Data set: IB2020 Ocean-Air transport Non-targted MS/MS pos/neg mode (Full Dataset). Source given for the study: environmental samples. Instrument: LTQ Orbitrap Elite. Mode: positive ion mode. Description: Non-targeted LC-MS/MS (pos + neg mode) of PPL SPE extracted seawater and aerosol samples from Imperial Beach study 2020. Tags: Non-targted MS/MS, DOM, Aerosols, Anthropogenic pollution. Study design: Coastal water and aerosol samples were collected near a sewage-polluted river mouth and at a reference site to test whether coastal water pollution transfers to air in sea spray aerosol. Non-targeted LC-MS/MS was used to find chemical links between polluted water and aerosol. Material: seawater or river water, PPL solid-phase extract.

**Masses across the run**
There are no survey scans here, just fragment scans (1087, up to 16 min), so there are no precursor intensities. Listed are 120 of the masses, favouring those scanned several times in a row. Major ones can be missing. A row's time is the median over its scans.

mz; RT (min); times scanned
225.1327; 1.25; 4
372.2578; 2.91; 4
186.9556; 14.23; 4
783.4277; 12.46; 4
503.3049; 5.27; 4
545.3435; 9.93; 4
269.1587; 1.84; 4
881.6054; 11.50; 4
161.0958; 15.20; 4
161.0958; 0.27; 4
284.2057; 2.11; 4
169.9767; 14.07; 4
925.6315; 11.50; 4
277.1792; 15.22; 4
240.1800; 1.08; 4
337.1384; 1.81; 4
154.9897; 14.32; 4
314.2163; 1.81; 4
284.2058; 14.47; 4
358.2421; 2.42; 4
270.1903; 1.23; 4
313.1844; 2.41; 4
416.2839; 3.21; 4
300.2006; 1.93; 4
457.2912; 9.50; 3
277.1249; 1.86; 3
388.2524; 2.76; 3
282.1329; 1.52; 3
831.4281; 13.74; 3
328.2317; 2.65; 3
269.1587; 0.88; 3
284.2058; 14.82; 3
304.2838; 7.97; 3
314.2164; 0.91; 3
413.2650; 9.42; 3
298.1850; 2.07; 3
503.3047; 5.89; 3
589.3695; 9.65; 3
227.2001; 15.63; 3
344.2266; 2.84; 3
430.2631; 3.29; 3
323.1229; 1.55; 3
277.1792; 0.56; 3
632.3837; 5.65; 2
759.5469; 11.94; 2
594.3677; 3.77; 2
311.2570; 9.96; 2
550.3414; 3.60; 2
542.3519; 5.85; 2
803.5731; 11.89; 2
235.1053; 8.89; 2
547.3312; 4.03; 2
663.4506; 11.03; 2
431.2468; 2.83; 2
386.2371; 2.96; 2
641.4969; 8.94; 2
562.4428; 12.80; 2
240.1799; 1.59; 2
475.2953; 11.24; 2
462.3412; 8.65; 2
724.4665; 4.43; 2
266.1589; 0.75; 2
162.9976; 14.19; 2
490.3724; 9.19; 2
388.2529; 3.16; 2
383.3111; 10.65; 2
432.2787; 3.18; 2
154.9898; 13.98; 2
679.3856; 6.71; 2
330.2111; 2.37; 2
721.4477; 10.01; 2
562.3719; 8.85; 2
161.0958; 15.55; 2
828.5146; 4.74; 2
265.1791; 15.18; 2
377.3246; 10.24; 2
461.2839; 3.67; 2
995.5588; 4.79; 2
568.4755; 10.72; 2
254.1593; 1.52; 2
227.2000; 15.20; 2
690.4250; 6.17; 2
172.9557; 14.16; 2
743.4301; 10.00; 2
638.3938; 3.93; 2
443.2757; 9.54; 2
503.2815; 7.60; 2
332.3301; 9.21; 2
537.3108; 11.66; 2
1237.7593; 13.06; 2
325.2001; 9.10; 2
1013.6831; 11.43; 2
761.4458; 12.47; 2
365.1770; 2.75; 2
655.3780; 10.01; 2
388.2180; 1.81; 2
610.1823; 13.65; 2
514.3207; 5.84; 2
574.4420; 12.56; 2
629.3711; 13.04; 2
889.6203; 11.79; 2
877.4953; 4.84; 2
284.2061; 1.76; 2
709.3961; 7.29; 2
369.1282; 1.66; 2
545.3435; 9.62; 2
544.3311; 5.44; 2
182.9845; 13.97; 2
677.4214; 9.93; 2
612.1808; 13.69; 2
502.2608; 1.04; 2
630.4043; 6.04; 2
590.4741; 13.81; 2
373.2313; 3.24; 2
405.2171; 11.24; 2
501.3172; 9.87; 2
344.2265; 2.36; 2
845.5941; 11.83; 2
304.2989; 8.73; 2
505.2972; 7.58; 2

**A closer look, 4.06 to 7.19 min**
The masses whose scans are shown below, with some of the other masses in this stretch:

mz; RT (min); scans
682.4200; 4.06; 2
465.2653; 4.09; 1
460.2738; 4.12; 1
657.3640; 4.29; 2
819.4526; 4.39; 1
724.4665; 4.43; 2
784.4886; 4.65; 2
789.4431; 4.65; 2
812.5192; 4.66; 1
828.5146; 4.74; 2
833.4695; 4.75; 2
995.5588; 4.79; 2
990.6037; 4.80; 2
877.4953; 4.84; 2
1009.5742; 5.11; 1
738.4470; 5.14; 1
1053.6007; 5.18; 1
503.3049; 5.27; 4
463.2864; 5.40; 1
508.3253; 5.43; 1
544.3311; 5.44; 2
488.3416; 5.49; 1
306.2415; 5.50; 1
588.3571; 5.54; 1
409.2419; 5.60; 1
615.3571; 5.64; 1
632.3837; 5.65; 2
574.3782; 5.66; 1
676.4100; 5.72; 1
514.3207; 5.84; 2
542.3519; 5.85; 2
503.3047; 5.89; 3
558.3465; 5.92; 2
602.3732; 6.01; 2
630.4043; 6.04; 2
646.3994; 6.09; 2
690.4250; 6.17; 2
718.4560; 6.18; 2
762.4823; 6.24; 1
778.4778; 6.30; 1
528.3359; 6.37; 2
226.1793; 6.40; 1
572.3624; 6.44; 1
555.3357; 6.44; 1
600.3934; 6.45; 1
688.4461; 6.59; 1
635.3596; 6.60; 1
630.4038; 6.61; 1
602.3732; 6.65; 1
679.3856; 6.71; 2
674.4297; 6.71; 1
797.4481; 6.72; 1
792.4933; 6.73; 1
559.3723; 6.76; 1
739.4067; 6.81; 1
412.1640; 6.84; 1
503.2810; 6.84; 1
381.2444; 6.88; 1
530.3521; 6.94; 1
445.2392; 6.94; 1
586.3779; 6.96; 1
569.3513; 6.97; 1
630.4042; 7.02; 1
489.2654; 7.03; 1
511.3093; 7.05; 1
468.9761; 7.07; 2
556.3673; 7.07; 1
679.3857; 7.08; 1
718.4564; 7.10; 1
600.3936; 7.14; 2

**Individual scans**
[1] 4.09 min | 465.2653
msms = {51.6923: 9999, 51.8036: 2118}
Ion formula probably C20H42NaO10+. This ion alone may not settle the call.

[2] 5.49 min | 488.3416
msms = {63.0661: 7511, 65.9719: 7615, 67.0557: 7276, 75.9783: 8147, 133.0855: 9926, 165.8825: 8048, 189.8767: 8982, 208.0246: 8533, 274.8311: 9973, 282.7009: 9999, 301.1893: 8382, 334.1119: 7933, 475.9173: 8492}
The ion is C22H50NO10+. A better scan would help confirm this.

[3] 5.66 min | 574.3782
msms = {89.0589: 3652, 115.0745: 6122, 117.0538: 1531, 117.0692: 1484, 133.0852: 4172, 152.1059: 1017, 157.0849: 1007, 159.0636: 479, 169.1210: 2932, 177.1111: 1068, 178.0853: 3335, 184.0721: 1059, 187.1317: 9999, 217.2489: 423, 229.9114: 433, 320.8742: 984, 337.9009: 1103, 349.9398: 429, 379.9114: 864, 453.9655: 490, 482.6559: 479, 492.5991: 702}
The ion is C26H56NO12+. A better scan would help confirm this. Confidence 0.98.
Fragment ions: m/z 89.0589 C4H9O2+ | m/z 115.0745 C6H11O2+ | m/z 117.0538 C5H9O3+ | m/z 117.0692 C9H9+ | m/z 133.0852 C6H13O3+ | m/z 152.1059 C9H14NO+ | m/z 157.0849 C8H13O3+ | m/z 159.0636 C7H11O4+ | m/z 169.1210 C10H17O2+ | m/z 177.1111 C8H17O4+ | m/z 178.0853 C10H12NO2+ | m/z 187.1317 C10H19O3+

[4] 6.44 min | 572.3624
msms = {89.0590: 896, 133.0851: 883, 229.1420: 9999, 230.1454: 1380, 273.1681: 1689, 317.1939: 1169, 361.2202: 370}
[M+NH4]+ of C26H50O12; best candidate, uncertain: O=C(CCCCCCCCC(=O)OCCOCCOCCOCCO)OCCOCCOCCOCCO. Confidence 0.66.
Fragment ions: m/z 89.0590 C4H9O2+ | m/z 133.0851 C6H13O3+ | m/z 229.1420 C12H21O4+ | m/z 273.1681 C14H25O5+
Ranked candidates for C26H50O12 [M+NH4]+: O=C(CCCCCCCCC(=O)OCCOCCOCCOCCO)OCCOCCOCCOCCO 0.66 | none of these 0.34

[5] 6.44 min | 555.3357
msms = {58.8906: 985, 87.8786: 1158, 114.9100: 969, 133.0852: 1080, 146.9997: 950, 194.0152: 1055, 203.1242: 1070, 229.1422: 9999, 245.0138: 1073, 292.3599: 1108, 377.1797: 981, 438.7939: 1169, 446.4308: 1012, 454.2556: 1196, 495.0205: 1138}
Appears at about the same time as scan 4, and together they fit one molecule, C26H50O12, as [M+NH4]+ there and [M+H]+ here. Tentatively O=C(CCCCCCCCC(=O)OCCOCCOCCOCCO)OCCOCCOCCOCCO or a related isomer (C26H50O12, [M+H]+). A better scan would help confirm this. Confidence 0.51.
Fragment ions: m/z 133.0852 C6H13O3+ | m/z 229.1422 C12H21O4+
Ranked candidates for C26H50O12 [M+H]+: O=C(CCCCCCCCC(=O)OCCOCCOCCOCCO)OCCOCCOCCOCCO 0.37 | O=C(O)CCCCCCCCC(=O)OCCOCCOCCOCCOCCOCCOCCOCCO (in silico) 0.07 | none of these 0.56

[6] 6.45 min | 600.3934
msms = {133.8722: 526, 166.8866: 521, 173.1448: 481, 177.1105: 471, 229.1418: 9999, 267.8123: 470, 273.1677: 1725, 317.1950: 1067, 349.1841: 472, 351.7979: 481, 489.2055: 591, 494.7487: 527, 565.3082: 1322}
Formula candidates: C28H58NO12+ 0.44. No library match.

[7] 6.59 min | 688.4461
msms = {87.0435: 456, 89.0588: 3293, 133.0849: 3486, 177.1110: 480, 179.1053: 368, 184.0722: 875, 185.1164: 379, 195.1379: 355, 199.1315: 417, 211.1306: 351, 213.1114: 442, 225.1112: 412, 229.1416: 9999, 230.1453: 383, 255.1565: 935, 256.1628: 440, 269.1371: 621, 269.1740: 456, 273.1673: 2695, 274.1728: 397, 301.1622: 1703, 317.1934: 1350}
Ion formula probably C32H66NO14+. Confidence 0.51.
Fragment ions: m/z 87.0435 C4H7O2+ | m/z 89.0588 C4H9O2+ | m/z 133.0849 C6H13O3+ | m/z 177.1110 C8H17O4+ | m/z 199.1315 C11H19O3+ | m/z 213.1114 C11H17O4+ | m/z 225.1112 C12H17O4+ | m/z 229.1416 C12H21O4+ | m/z 255.1565 C14H23O4+ | m/z 269.1371 C14H21O5+ | m/z 269.1740 C15H25O4+ | m/z 273.1673 C14H25O5+ | m/z 301.1622 C15H25O6+ | m/z 317.1934 C16H29O6+

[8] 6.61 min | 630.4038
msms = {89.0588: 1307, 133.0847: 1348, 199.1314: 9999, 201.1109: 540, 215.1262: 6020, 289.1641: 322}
Ion C29H60NO13+, likely [M+NH4]+ of C29H56O13; structure open. Confidence 0.86.
Fragment ions: m/z 89.0588 C4H9O2+ | m/z 133.0847 C6H13O3+ | m/z 199.1314 C11H19O3+ | m/z 201.1109 C10H17O4+ | m/z 215.1262 C11H19O4+

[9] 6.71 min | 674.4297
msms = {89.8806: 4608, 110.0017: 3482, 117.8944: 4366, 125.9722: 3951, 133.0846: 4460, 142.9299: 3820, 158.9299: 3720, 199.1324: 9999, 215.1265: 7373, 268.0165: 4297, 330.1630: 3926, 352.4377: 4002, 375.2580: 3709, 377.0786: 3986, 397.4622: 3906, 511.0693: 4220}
Ion formula probably C31H64NO14+. A better scan would help confirm this.

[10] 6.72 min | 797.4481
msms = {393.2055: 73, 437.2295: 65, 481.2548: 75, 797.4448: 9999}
Ion C36H70NaO17+, likely [M+Na]+ of C36H70O17; structure open. This ion alone may not settle the call. Confidence 0.75.
Fragment ions: m/z 393.2055 C16H34NaO9+ | m/z 437.2295 C27H33O5+ | m/z 797.4448 precursor

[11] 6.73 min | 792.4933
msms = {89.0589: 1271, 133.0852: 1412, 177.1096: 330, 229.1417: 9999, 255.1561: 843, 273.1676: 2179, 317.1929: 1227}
Appears at about the same time as scan 10, and together they fit one molecule, C36H70O17, as [M+Na]+ there and [M+NH4]+ here. The ion is then C36H74NO17+.
Fragment ions: m/z 89.0589 C4H9O2+ | m/z 133.0852 C6H13O3+ | m/z 229.1417 C12H21O4+ | m/z 255.1561 C14H23O4+ | m/z 273.1676 C14H25O5+ | m/z 317.1929 C16H29O6+

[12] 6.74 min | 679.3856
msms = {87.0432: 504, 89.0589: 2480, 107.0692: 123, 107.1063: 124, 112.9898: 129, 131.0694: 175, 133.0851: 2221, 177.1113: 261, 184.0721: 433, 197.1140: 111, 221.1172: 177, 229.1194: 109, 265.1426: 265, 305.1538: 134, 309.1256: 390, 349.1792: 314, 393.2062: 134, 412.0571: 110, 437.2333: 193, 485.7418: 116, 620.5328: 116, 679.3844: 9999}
Ion formula probably C31H60NaO14+. This ion alone may not settle the call. Confidence 0.76.
Fragment ions: m/z 87.0432 C4H7O2+ | m/z 89.0589 C4H9O2+ | m/z 107.0692 C4H11O3+ | m/z 131.0694 C6H11O3+ | m/z 133.0851 C6H13O3+ | m/z 177.1113 C8H17O4+ | m/z 197.1140 C9H18NaO3+ | m/z 265.1426 C15H21O4+ | m/z 305.1538 C12H26NaO7+ | m/z 309.1256 C23H17O+ | m/z 349.1792 C14H30NaO8+ | m/z 393.2062 C16H34NaO9+ | m/z 679.3844 precursor

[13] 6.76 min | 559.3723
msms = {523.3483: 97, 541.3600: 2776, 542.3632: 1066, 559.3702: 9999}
Ion formula probably C32H51N2O6+. Confidence 0.57.
Fragment ions: m/z 541.3600 C32H49N2O5+ (H2O lost) | m/z 559.3702 precursor
Ranked candidates for C32H50N2O6 [M+H]+: CC1CC(C)CC(C)C(O)C(C#N)=CC=CCC(C2CCCC2C(=O)N2CCOCC2)OC(=O)CC(O)C(C)C1 0.12 | CC1(C)CC(C(CC(=O)O)NC(=O)CON=C2C=C3CCC4C(CCC5(C)C4CCC5(C)O)C3(C)CC2)CCO1 0.04 | none of these 0.84

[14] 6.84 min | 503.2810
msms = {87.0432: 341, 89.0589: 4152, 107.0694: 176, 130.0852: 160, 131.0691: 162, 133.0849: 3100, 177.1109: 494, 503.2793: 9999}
Ion C23H44NaO10+, likely [M+Na]+ of C23H44O10; structure open. This ion alone may not settle the call. Confidence 0.76.
Fragment ions: m/z 87.0432 C4H7O2+ | m/z 89.0589 C4H9O2+ | m/z 107.0694 C4H11O3+ | m/z 133.0849 C6H13O3+ | m/z 177.1109 C8H17O4+ | m/z 503.2793 precursor

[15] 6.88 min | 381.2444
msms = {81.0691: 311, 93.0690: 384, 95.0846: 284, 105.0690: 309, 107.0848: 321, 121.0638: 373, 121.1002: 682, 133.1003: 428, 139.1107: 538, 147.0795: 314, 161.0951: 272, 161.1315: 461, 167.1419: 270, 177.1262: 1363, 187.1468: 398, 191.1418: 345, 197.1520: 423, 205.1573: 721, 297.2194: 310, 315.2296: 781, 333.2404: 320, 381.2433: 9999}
Losses from the precursor: CH4S to 333.2404. Formula candidates: C22H37O3S+ 0.74. If C22H37O3S+: peaks explained: 333.2404 C21H33O3+, 315.2296 C21H31O2+, 297.2194 C21H29O+, 205.1573 C14H21O+, 197.1520 C12H21O2+, 191.1418 C13H19O+, 187.1468 C14H19+, 177.1262 C12H17O+, 167.1419 C11H19O+, 161.1315 C12H17+, 161.0951 C11H13O+, 147.0795 C10H11O+, 139.1107 C9H15O+, 133.1003 C10H13+, 121.1002 C9H13+, 121.0638 C8H9O+, 107.0848 C8H11+, 105.0690 C8H9+, 95.0846 C7H11+, 93.0690 C7H9+, 81.0691 C6H9+. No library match.

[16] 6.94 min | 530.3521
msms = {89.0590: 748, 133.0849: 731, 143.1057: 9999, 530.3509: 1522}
[M+NH4]+ of C24H48O11; best candidate, uncertain: CCCCCC(=O)OCCOCCOCCOCCOCCOCCOCCOCCOCCO. Confidence 0.67.
Fragment ions: m/z 89.0590 C4H9O2+ | m/z 133.0849 C6H13O3+ | m/z 143.1057 C8H15O2+ | m/z 530.3509 precursor
Ranked candidates for C24H48O11 [M+NH4]+: CCCCCC(=O)OCCOCCOCCOCCOCCOCCOCCOCCOCCO 0.67 | none of these 0.33

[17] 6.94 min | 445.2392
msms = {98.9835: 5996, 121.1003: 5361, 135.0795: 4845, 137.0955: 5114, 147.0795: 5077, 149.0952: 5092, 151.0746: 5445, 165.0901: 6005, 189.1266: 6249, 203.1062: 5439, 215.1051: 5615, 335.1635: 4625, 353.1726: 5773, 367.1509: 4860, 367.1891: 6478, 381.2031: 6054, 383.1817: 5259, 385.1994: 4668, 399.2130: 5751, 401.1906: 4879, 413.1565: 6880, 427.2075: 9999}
Ion formula probably C20H38NaO9+. This ion alone may not settle the call.

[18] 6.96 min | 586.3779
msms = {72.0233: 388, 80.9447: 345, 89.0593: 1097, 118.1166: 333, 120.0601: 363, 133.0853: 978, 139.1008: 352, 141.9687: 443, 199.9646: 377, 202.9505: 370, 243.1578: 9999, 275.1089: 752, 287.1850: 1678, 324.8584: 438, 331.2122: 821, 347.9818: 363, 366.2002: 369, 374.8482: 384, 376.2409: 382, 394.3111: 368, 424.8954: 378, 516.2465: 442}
Ion formula probably C27H56NO12+. This ion alone may not settle the call. Confidence 0.79.
Fragment ions: m/z 89.0593 C4H9O2+ | m/z 133.0853 C6H13O3+ | m/z 243.1578 C13H23O4+ | m/z 287.1850 C18H25NO2+•

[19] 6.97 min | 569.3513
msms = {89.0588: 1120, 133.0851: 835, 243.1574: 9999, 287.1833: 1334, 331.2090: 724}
Ion C27H53O12+, likely [M+H]+ of C27H52O12; structure open. Confidence 0.80.
Fragment ions: m/z 89.0588 C4H9O2+ | m/z 133.0851 C6H13O3+ | m/z 243.1574 C13H23O4+ | m/z 287.1833 C15H27O5+ | m/z 331.2090 C17H31O6+
Ranked candidates for C27H52O12 [M+H]+: O=C(O)CCCCCCCCCC(=O)OCCOCCOCCOCCOCCOCCOCCOCCO (in silico) 0.14 | none of these 0.86

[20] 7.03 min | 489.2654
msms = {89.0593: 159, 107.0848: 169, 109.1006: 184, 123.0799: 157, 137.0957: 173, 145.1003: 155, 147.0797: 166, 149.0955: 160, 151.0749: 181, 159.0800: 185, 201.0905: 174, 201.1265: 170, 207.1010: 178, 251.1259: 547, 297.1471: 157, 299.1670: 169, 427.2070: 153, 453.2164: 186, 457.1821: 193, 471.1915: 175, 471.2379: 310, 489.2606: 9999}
Ion C22H42NaO10+, likely [M+Na]+ of C22H42O10; structure open. This ion alone may not settle the call. Confidence 0.82.
Fragment ions: m/z 89.0593 C4H9O2+ | m/z 107.0848 C8H11+ | m/z 109.1006 C8H13+ | m/z 123.0799 C8H11O+ | m/z 137.0957 C9H13O+ | m/z 145.1003 C11H13+ | m/z 147.0797 C10H11O+ | m/z 149.0955 C10H13O+ | m/z 151.0749 C9H11O2+ | m/z 159.0800 C11H11O+ | m/z 201.1265 C14H17O+ | m/z 207.1010 C12H15O3+ | m/z 251.1259 C14H19O4+ | m/z 299.1670 C12H27O8+ | m/z 489.2606 precursor

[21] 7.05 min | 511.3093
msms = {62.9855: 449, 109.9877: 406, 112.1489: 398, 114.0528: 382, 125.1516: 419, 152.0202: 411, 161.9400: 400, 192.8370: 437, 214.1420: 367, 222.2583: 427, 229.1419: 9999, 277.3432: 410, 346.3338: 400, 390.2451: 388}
Ion C24H47O11+, likely [M+H]+ of C24H46O11; structure open. A better scan would help confirm this. Confidence 0.85.
Fragment ions: m/z 229.1419 C12H21O4+

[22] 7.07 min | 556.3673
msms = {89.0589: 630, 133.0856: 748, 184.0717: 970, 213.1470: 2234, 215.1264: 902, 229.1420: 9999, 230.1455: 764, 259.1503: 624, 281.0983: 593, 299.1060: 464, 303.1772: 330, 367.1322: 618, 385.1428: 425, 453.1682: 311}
The ion is C26H54NO11+. A better scan would help confirm this. Confidence 0.94.
Fragment ions: m/z 89.0589 C4H9O2+ | m/z 133.0856 C6H13O3+ | m/z 213.1470 C12H21O3+ | m/z 215.1264 C11H19O4+ | m/z 229.1420 C12H21O4+

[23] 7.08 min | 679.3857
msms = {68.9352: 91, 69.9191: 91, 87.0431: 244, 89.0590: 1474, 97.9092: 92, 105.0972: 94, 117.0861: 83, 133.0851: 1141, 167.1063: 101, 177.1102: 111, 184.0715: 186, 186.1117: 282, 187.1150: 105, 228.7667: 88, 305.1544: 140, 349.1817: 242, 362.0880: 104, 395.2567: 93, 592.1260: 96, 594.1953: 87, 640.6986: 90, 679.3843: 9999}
Ion C31H60NaO14+, likely [M+Na]+ of C31H60O14; structure open. This ion alone may not settle the call. Confidence 0.85.
Fragment ions: m/z 87.0431 C4H7O2+ | m/z 89.0590 C4H9O2+ | m/z 133.0851 C6H13O3+ | m/z 167.1063 C10H15O2+ | m/z 177.1102 C8H17O4+ | m/z 305.1544 C12H26NaO7+ | m/z 679.3843 precursor

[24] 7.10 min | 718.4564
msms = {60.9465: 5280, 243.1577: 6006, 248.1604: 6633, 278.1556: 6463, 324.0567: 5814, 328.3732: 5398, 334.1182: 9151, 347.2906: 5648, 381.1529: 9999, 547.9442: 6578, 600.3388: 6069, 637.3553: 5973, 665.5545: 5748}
Ion formula probably C33H68NO15+. A better scan would help confirm this.

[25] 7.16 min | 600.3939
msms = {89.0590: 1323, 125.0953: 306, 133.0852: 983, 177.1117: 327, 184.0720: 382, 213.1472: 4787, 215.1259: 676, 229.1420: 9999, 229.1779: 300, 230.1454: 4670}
Ion C28H58NO12+, likely [M+NH4]+ of C28H54O12; structure open. Confidence 0.82.
Fragment ions: m/z 89.0590 C4H9O2+ | m/z 133.0852 C6H13O3+ | m/z 213.1472 C12H21O3+ | m/z 215.1259 C11H19O4+ | m/z 229.1420 C12H21O4+

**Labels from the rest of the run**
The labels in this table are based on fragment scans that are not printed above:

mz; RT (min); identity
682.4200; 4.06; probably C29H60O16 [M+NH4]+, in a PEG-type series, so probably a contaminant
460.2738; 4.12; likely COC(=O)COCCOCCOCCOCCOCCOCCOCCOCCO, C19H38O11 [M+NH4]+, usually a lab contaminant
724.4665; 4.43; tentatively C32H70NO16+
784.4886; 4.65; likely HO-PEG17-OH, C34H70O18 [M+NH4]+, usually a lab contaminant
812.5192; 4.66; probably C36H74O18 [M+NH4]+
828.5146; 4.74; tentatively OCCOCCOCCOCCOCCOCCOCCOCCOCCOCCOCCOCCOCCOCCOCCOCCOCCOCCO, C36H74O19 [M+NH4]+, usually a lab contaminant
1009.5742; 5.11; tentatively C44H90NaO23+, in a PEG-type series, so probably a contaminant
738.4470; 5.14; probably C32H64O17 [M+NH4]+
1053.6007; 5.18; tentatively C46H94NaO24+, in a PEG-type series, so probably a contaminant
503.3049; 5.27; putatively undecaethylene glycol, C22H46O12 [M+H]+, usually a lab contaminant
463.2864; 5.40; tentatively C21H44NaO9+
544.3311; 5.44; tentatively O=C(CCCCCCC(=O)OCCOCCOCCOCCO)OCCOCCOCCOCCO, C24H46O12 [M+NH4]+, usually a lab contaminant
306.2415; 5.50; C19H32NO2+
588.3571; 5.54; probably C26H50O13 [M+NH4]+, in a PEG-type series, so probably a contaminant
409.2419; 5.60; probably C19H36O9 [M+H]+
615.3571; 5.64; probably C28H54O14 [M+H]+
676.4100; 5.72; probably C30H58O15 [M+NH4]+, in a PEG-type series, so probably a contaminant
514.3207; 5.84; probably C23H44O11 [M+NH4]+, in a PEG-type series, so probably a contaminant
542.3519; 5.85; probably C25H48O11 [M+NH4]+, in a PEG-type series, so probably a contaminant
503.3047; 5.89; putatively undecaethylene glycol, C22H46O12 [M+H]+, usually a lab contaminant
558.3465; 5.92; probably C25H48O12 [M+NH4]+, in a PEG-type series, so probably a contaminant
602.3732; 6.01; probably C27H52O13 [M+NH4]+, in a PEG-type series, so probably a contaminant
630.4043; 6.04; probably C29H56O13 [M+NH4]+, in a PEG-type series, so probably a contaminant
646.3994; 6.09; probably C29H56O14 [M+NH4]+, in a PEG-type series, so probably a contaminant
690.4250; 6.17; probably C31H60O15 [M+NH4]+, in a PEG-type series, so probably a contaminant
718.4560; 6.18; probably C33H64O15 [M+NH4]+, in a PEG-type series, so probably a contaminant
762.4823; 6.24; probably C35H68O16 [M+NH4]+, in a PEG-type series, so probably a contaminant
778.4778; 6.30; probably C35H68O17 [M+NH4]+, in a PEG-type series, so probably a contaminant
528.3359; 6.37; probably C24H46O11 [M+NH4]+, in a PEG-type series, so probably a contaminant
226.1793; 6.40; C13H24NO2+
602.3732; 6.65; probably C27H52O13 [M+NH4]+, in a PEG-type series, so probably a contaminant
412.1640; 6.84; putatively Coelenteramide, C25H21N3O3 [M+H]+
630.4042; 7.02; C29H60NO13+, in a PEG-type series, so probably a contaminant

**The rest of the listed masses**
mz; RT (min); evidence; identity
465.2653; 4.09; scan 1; tentatively C20H42NaO10+
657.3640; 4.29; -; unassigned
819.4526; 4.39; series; probably a PEG-type polymer or detergent, one of a series 44.026 Da apart in neutral mass
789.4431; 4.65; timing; probably [M+Na]+ of the molecule that gives 784.4886 (likely HO-PEG17-OH), usually a lab contaminant
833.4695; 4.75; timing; probably [M+Na]+ of the molecule that gives 828.5146 (C36H74O19), usually a lab contaminant
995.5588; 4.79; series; probably a PEG-type polymer or detergent, one of a series 44.026 Da apart in neutral mass
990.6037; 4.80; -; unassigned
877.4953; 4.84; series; probably a PEG-type polymer or detergent, one of a series 44.026 Da apart in neutral mass
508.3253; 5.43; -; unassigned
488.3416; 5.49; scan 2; probably C22H50NO10+
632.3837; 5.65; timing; probably [M+NH4]+ of the molecule that gives 615.3571 (C28H54O14)
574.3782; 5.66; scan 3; probably C26H56NO12+
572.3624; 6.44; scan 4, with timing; probably [M+NH4]+ of the molecule that gives 555.3357 (tentatively O=C(CCCCCCCCC(=O)OCCOCCOCCOCCO)OCCOCCOCCOCCO or an isomer), usually a lab contaminant
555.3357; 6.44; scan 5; tentatively O=C(CCCCCCCCC(=O)OCCOCCOCCOCCO)OCCOCCOCCOCCO or an isomer, C26H50O12 [M+H]+, usually a lab contaminant
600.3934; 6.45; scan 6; unassigned
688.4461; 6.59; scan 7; tentatively C32H66NO14+
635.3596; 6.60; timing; probably [M+Na]+ of the molecule that gives 630.4038 (C29H56O13), in a PEG-type series, so probably a contaminant
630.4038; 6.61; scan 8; probably C29H56O13 [M+NH4]+, in a PEG-type series, so probably a contaminant
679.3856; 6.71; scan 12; tentatively C31H60NaO14+
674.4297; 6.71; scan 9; tentatively C31H64NO14+, in a PEG-type series, so probably a contaminant
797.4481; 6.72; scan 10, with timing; probably [M+Na]+ of the molecule that gives 792.4933 (C36H70O17)
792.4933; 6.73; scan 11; probably C36H70O17 [M+NH4]+
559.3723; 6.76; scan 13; tentatively C32H51N2O6+
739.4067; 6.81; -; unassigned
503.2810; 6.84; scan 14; probably C23H44O10 [M+Na]+
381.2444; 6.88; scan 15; unassigned
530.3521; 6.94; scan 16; tentatively CCCCCC(=O)OCCOCCOCCOCCOCCOCCOCCOCCOCCO, C24H48O11 [M+NH4]+, usually a lab contaminant
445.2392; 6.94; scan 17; tentatively C20H38NaO9+
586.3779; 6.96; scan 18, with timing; probably [M+NH4]+ of the molecule that gives 569.3513 (C27H52O12)
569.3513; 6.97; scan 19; probably C27H52O12 [M+H]+
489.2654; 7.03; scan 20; probably C22H42O10 [M+Na]+
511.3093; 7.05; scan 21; probably C24H46O11 [M+H]+
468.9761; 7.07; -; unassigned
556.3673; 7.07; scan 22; probably C26H54NO11+
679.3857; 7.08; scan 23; probably C31H60O14 [M+Na]+
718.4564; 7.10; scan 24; tentatively C33H68NO15+, in a PEG-type series, so probably a contaminant
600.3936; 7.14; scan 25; probably C28H54O12 [M+NH4]+

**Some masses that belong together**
- At 4.65 min, 2 masses probably come from one molecule, likely HO-PEG17-OH (C34H70O18), usually a lab contaminant: 784.4886 [M+NH4]+ and 789.4431 [M+Na]+.
- At 4.74 min, 2 masses probably come from one molecule, tentatively OCCOCCOCCOCCOCCOCCOCCOCCOCCOCCOCCOCCOCCOCCOCCOCCOCCOCCO (C36H74O19), usually a lab contaminant: 828.5146 [M+NH4]+ and 833.4695 [M+Na]+.
- At 5.64 min, 2 masses probably come from one molecule, C28H54O14: 615.3571 [M+H]+ and 632.3837 [M+NH4]+.
- At 6.44 min, 2 masses probably come from one molecule, tentatively O=C(CCCCCCCCC(=O)OCCOCCOCCOCCO)OCCOCCOCCOCCO or an isomer (C26H50O12), usually a lab contaminant: 555.3357 [M+H]+ and 572.3624 [M+NH4]+.
- At 6.61 min, 2 masses probably come from one molecule, C29H56O13, in a PEG-type series, so probably a contaminant: 630.4038 [M+NH4]+ and 635.3596 [M+Na]+.
- At 6.73 min, 2 masses probably come from one molecule, C36H70O17: 792.4933 [M+NH4]+ and 797.4481 [M+Na]+.
- At 6.97 min, 2 masses probably come from one molecule, C27H52O12: 569.3513 [M+H]+ and 586.3779 [M+NH4]+.